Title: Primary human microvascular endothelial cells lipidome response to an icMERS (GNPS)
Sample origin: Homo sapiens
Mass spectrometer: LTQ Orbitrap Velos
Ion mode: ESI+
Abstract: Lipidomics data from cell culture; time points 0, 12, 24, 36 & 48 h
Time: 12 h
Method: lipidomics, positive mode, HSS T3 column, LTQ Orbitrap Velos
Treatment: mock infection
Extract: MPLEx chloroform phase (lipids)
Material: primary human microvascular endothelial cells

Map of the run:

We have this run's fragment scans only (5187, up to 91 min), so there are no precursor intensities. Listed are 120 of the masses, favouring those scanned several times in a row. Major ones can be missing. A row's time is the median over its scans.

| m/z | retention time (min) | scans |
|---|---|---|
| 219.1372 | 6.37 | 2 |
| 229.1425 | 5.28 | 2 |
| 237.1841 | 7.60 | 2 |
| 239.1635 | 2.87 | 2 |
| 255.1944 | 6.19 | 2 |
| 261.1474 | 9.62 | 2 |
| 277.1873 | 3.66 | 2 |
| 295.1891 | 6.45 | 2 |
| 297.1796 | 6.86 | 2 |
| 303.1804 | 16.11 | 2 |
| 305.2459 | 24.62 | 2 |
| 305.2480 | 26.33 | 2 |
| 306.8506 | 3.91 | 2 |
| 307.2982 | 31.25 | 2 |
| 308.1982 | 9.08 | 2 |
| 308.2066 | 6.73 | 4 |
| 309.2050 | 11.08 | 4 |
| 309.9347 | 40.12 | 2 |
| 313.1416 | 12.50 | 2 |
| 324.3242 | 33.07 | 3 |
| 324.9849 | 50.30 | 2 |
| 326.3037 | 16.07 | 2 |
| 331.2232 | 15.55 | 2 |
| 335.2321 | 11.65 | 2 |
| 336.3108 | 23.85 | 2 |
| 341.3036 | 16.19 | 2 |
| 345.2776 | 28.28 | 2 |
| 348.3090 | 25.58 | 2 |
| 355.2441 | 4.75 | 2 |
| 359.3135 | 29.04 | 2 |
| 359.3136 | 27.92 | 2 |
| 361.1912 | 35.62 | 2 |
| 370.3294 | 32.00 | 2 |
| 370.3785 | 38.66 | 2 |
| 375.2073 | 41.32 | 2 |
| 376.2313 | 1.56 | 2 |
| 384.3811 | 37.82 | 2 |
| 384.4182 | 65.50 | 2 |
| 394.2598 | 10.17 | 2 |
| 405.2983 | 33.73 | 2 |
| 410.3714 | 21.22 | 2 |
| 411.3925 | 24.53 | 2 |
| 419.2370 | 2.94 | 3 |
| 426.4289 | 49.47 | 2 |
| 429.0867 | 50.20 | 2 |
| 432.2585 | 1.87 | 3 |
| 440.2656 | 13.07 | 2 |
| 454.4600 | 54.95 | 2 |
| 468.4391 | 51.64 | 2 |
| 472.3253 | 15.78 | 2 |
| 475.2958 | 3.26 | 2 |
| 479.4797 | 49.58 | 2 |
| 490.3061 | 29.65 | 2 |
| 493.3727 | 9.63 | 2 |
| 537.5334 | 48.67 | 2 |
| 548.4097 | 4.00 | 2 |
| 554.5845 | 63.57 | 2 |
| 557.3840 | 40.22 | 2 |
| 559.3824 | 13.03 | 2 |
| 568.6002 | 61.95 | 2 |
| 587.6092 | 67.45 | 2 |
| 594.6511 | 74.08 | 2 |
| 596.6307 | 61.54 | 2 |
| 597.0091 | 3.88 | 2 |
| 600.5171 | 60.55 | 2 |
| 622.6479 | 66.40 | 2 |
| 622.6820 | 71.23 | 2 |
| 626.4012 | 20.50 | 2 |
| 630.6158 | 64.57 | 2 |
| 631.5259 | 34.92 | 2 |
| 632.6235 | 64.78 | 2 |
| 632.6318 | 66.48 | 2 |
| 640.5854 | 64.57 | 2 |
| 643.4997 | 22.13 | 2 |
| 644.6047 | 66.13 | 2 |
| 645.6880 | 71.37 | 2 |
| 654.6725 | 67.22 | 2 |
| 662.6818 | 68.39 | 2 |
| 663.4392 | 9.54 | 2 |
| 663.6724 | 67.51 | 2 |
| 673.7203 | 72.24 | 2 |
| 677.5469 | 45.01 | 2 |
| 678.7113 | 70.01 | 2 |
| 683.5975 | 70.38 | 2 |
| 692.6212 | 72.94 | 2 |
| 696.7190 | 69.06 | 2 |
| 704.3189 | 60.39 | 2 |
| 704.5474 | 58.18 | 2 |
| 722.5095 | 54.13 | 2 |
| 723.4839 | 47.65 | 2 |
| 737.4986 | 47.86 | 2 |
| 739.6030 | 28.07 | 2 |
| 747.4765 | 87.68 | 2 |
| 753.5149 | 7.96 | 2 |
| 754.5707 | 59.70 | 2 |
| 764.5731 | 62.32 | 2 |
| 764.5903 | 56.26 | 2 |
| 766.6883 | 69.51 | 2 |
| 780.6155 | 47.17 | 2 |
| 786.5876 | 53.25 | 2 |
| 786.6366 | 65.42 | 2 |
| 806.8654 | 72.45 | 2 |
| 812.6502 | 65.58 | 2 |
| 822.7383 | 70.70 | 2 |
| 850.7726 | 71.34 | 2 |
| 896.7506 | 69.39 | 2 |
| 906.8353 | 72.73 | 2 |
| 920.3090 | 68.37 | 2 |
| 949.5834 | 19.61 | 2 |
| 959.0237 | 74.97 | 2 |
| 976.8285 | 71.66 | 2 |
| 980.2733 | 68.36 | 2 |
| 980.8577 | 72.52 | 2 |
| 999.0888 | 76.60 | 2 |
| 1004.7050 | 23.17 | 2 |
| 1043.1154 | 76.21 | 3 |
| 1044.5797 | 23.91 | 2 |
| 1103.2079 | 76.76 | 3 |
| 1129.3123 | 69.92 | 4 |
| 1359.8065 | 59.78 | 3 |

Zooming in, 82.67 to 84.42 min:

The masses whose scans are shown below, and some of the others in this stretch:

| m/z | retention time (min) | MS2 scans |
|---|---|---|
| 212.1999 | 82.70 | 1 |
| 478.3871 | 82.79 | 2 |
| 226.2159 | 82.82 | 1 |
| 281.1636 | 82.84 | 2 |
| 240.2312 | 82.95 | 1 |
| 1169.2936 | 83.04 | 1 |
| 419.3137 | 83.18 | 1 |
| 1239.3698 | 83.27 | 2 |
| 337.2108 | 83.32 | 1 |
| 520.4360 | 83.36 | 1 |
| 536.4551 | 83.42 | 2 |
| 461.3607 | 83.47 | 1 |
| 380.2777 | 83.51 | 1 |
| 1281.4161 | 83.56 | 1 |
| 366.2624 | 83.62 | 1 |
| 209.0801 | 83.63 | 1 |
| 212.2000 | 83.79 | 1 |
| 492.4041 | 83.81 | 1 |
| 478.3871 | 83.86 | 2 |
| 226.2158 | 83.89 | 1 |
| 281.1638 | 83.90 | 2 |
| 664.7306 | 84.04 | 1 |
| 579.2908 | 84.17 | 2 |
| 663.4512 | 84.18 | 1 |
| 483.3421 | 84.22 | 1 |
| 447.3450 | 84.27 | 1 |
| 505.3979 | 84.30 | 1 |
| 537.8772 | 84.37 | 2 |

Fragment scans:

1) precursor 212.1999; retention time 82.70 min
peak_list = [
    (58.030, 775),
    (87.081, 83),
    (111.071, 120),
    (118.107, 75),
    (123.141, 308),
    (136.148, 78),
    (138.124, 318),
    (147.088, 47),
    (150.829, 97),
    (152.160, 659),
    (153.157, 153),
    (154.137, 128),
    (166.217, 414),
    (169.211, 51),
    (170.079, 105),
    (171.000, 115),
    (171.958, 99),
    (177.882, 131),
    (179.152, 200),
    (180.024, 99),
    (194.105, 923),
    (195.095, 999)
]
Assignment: Ion formula probably C13H26NO+. A better scan would help confirm this. Some main peaks are unassigned, so the spectrum may be mixed.

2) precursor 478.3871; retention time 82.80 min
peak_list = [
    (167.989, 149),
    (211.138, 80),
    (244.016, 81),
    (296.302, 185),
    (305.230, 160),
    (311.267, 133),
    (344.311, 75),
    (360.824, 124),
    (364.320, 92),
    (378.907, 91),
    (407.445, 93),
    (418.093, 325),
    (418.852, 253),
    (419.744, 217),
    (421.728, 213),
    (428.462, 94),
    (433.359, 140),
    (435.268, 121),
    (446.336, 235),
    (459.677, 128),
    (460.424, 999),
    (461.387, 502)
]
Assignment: Ion formula probably C29H52NO4+.

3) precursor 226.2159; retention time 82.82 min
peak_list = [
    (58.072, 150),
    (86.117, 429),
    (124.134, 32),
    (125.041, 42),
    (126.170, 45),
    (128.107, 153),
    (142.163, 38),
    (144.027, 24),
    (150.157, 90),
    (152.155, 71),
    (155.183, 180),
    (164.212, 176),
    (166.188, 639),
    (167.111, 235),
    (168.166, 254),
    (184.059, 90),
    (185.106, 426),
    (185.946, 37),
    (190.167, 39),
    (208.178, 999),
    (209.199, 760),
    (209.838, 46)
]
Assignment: Ion formula probably C14H28NO+. This ion alone may not settle the call. Some main peaks are unassigned, so the spectrum may be mixed.

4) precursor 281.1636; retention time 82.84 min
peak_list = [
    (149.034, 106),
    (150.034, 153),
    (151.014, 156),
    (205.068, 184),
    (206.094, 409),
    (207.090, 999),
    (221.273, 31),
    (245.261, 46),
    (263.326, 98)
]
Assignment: Ion formula probably C18H21N2O+. Confidence 0.58.
Annotated peaks: 207.090 C14H11N2+ (C4H10O lost)

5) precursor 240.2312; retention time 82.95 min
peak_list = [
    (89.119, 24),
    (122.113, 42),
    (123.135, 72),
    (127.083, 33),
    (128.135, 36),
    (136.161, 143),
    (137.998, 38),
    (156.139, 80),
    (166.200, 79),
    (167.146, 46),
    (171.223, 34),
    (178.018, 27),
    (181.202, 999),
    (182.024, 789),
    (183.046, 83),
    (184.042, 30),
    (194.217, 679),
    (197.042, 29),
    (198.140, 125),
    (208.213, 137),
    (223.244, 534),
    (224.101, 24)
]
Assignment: Ion formula probably C15H30NO+. Some main peaks are unassigned, so the spectrum may be mixed.

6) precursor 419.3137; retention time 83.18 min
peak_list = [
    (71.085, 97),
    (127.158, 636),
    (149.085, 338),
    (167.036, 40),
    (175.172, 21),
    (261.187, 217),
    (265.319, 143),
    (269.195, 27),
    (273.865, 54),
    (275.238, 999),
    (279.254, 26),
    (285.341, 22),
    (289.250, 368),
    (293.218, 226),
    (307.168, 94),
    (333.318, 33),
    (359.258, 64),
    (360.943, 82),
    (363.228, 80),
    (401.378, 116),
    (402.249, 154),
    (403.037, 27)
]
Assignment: Ion formula probably C26H43O4+.

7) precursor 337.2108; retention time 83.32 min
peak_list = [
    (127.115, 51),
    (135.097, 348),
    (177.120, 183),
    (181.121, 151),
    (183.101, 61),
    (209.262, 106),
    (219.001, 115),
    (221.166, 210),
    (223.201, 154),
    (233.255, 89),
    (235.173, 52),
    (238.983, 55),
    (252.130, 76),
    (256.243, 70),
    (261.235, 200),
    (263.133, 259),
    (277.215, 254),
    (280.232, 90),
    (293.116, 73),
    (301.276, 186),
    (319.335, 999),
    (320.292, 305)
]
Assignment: Ion formula probably C18H29N2O4+. A better scan would help confirm this. Some main peaks are unassigned, so the spectrum may be mixed.

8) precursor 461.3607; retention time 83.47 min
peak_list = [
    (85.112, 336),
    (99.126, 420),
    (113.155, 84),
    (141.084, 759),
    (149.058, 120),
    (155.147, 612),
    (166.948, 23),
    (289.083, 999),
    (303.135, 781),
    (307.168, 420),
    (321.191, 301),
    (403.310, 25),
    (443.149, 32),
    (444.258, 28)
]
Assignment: Ion formula probably C29H49O4+. A better scan would help confirm this. Some main peaks are unassigned, so the spectrum may be mixed.

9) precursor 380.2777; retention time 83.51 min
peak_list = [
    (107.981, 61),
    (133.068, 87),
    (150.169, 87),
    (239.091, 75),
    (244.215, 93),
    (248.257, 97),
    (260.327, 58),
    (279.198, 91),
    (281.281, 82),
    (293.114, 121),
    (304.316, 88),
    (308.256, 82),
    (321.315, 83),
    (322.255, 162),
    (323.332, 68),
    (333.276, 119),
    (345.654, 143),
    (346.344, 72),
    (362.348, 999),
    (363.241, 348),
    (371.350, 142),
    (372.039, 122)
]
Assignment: Ion formula probably C22H38NO4+. Some main peaks are unassigned, so the spectrum may be mixed.

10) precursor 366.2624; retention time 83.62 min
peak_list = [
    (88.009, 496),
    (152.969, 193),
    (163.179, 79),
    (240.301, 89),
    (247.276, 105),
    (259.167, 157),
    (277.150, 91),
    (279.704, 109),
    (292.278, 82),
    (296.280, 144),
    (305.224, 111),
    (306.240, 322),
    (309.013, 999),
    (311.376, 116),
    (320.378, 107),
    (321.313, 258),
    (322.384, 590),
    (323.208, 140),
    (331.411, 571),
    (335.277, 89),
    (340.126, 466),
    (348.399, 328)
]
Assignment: Ion formula probably C21H36NO4+. Some main peaks are unassigned, so the spectrum may be mixed.

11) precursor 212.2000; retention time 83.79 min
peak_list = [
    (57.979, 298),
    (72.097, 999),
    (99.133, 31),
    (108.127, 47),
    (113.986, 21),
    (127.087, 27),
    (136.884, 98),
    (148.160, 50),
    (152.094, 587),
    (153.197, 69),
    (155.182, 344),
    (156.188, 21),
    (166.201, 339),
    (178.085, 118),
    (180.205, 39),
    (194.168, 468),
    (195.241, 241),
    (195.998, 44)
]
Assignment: Ion formula probably C13H26NO+. Some main peaks are unassigned, so the spectrum may be mixed.

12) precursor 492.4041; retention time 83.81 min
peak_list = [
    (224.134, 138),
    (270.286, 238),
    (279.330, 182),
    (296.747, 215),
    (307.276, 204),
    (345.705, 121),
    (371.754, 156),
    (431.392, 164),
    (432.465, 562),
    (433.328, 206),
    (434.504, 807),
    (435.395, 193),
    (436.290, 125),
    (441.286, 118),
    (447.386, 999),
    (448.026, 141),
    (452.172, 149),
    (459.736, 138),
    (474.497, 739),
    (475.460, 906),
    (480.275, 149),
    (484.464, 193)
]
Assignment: Ion formula probably C30H54NO4+. A better scan would help confirm this.

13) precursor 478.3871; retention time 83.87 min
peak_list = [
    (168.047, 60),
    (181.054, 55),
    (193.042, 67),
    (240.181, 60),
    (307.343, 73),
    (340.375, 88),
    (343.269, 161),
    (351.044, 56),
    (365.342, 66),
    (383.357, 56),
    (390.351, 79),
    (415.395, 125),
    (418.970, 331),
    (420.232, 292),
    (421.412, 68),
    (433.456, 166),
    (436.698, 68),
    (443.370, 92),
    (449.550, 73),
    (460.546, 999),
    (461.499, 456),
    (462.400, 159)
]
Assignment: Ion formula probably C29H52NO4+. Some main peaks are unassigned, so the spectrum may be mixed.

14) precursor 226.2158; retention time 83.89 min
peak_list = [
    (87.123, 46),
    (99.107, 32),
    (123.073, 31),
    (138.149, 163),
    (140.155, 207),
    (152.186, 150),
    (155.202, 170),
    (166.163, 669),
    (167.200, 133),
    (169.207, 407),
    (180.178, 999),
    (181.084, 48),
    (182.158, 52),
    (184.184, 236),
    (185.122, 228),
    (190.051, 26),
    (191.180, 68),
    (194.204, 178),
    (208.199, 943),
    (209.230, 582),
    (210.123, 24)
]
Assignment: Ion formula probably C14H28NO+. This ion alone may not settle the call. Some main peaks are unassigned, so the spectrum may be mixed.

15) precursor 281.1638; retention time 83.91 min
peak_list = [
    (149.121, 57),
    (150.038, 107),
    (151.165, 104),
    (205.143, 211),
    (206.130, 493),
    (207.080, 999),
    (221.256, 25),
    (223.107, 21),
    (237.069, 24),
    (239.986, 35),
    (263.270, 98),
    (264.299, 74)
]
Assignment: Likely formula C18H20N2O ([M+H]+, ion C18H21N2O+). A better scan would help confirm this. Confidence 0.82.
Annotated peaks: 207.080 C15H11O+ (C3H10N2 lost)

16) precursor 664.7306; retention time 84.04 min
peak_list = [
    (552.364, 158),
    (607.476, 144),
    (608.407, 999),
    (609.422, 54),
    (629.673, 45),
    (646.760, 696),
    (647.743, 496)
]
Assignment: Reads as inorganic or metal-containing ion. Confidence 0.80.

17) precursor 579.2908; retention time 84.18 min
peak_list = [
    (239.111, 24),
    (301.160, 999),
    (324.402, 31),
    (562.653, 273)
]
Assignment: Ion formula probably C32H44NaO8+. A better scan would help confirm this. Confidence 0.80.
Annotated peaks: 301.160 C13H26NaO6+

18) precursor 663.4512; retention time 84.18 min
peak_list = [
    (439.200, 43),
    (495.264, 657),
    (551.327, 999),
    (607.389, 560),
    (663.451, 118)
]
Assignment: Likely Tris(2,4-di-tert-butylphenyl)phosphate, CC(C)(C)c1ccc(OP(=O)(Oc2ccc(C(C)(C)C)cc2C(C)(C)C)Oc2ccc(C(C)(C)C)cc2C(C)(C)C)c(C(C)(C)C)c1 or a close isomer (C42H63O4P, [M+H]+). Confidence 0.75. Class: Organic phosphoric acids and derivatives.
Annotated peaks: 663.451 precursor | 607.389 C38H56O4P+ (C4H8 lost) | 551.327 C34H48O4P+ (C8H16 lost) | 495.264 C30H40O4P+ (C12H24 lost) | 439.200 C26H32O4P+
Structure candidates for C42H63O4P [M+H]+, most likely first: Tris(2,4-di-tert-butylphenyl)phosphate, CC(C)(C)c1ccc(OP(=O)(Oc2ccc(C(C)(C)C)cc2C(C)(C)C)Oc2ccc(C(C)(C)C)cc2C(C)(C)C)c(C(C)(C)C)c1, p=0.43 | tris(3,5-ditert-butylphenyl) phosphate, CC(C)(C)c1cc(OP(=O)(Oc2cc(C(C)(C)C)cc(C(C)(C)C)c2)Oc2cc(C(C)(C)C)cc(C(C)(C)C)c2)cc(C(C)(C)C)c1, p=0.04 | not listed, p=0.53

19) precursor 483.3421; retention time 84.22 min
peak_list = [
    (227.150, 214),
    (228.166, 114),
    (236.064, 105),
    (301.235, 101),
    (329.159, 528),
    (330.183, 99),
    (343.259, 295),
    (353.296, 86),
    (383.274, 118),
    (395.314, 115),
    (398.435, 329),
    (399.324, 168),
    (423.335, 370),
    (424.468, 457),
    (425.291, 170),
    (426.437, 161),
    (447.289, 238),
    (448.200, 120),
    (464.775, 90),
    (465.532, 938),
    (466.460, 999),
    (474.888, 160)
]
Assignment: Ion formula probably C29H48NaO4+. This ion alone may not settle the call.

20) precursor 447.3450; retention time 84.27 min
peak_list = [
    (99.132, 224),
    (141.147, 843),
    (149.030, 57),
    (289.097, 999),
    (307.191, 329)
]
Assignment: Ion formula probably C28H47O4+. Some main peaks are unassigned, so the spectrum may be mixed.

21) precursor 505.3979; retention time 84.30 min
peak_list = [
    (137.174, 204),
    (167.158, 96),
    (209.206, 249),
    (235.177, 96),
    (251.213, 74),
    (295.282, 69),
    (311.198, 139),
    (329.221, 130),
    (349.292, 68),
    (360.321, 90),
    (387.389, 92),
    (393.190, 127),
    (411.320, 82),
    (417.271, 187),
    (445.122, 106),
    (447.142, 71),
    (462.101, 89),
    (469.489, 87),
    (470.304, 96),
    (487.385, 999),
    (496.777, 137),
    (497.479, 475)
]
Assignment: Ion formula probably C30H53N2O4+.

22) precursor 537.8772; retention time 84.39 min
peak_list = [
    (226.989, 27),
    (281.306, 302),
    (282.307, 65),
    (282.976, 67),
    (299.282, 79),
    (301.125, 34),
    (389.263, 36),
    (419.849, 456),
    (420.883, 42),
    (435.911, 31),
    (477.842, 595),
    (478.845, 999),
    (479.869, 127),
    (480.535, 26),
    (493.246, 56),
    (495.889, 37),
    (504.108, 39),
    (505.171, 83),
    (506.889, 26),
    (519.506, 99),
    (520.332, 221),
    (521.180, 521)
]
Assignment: Reads as inorganic or metal-containing ion. A better scan would help confirm this. Confidence 0.78.

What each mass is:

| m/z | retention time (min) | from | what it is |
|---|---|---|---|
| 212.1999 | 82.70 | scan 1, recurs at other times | tentatively C13H26NO+ (the spectrum may be mixed) (perhaps background, or a peak's tail) |
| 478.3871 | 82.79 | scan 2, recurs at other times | tentatively C29H52NO4+ (perhaps background, or a peak's tail) |
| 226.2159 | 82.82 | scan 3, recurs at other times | tentatively C14H28NO+ (the spectrum may be mixed) (perhaps background, or a peak's tail) |
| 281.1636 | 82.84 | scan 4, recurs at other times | tentatively C18H21N2O+ (perhaps background, or a peak's tail) |
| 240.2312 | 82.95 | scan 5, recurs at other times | tentatively C15H30NO+ (the spectrum may be mixed) (perhaps background, or a peak's tail) |
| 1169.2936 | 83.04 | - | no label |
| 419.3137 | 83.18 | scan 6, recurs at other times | tentatively C26H43O4+ (perhaps background, or a peak's tail) |
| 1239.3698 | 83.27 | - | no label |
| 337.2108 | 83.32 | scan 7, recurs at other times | tentatively C18H29N2O4+ (the spectrum may be mixed) (perhaps background, or a peak's tail) |
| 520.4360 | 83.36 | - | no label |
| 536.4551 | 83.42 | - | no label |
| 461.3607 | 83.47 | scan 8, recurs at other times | tentatively C29H49O4+ (the spectrum may be mixed) (perhaps background, or a peak's tail) |
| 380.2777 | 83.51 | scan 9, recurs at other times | tentatively C22H38NO4+ (the spectrum may be mixed) (perhaps background, or a peak's tail) |
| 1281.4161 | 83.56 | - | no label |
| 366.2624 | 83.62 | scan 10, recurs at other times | tentatively C21H36NO4+ (the spectrum may be mixed) (perhaps background, or a peak's tail) |
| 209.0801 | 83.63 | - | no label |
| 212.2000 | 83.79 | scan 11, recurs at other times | tentatively C13H26NO+ (the spectrum may be mixed) (perhaps background, or a peak's tail) |
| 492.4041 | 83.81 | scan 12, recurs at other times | tentatively C30H54NO4+ (perhaps background, or a peak's tail) |
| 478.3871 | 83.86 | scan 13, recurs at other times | tentatively C29H52NO4+ (the spectrum may be mixed) (perhaps background, or a peak's tail) |
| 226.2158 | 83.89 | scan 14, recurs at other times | tentatively C14H28NO+ (the spectrum may be mixed) (perhaps background, or a peak's tail) |
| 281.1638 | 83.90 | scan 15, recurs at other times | probably C18H20N2O [M+H]+ (perhaps background, or a peak's tail) |
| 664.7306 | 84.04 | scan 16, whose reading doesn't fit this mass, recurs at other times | no label (perhaps background, or a peak's tail) |
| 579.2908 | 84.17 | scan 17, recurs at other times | tentatively C32H44NaO8+ (perhaps background, or a peak's tail) |
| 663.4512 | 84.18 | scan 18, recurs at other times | likely Tris(2,4-di-tert-butylphenyl)phosphate or an isomer, C42H63O4P [M+H]+, usually a lab contaminant (perhaps background, or a peak's tail) |
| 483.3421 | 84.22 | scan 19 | tentatively C29H48NaO4+ |
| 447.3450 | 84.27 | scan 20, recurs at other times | tentatively C28H47O4+ (the spectrum may be mixed) (perhaps background, or a peak's tail) |
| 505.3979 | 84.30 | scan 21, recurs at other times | tentatively C30H53N2O4+ (perhaps background, or a peak's tail) |
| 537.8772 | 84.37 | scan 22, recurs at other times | probably an inorganic or metal-containing ion (perhaps background, or a peak's tail) |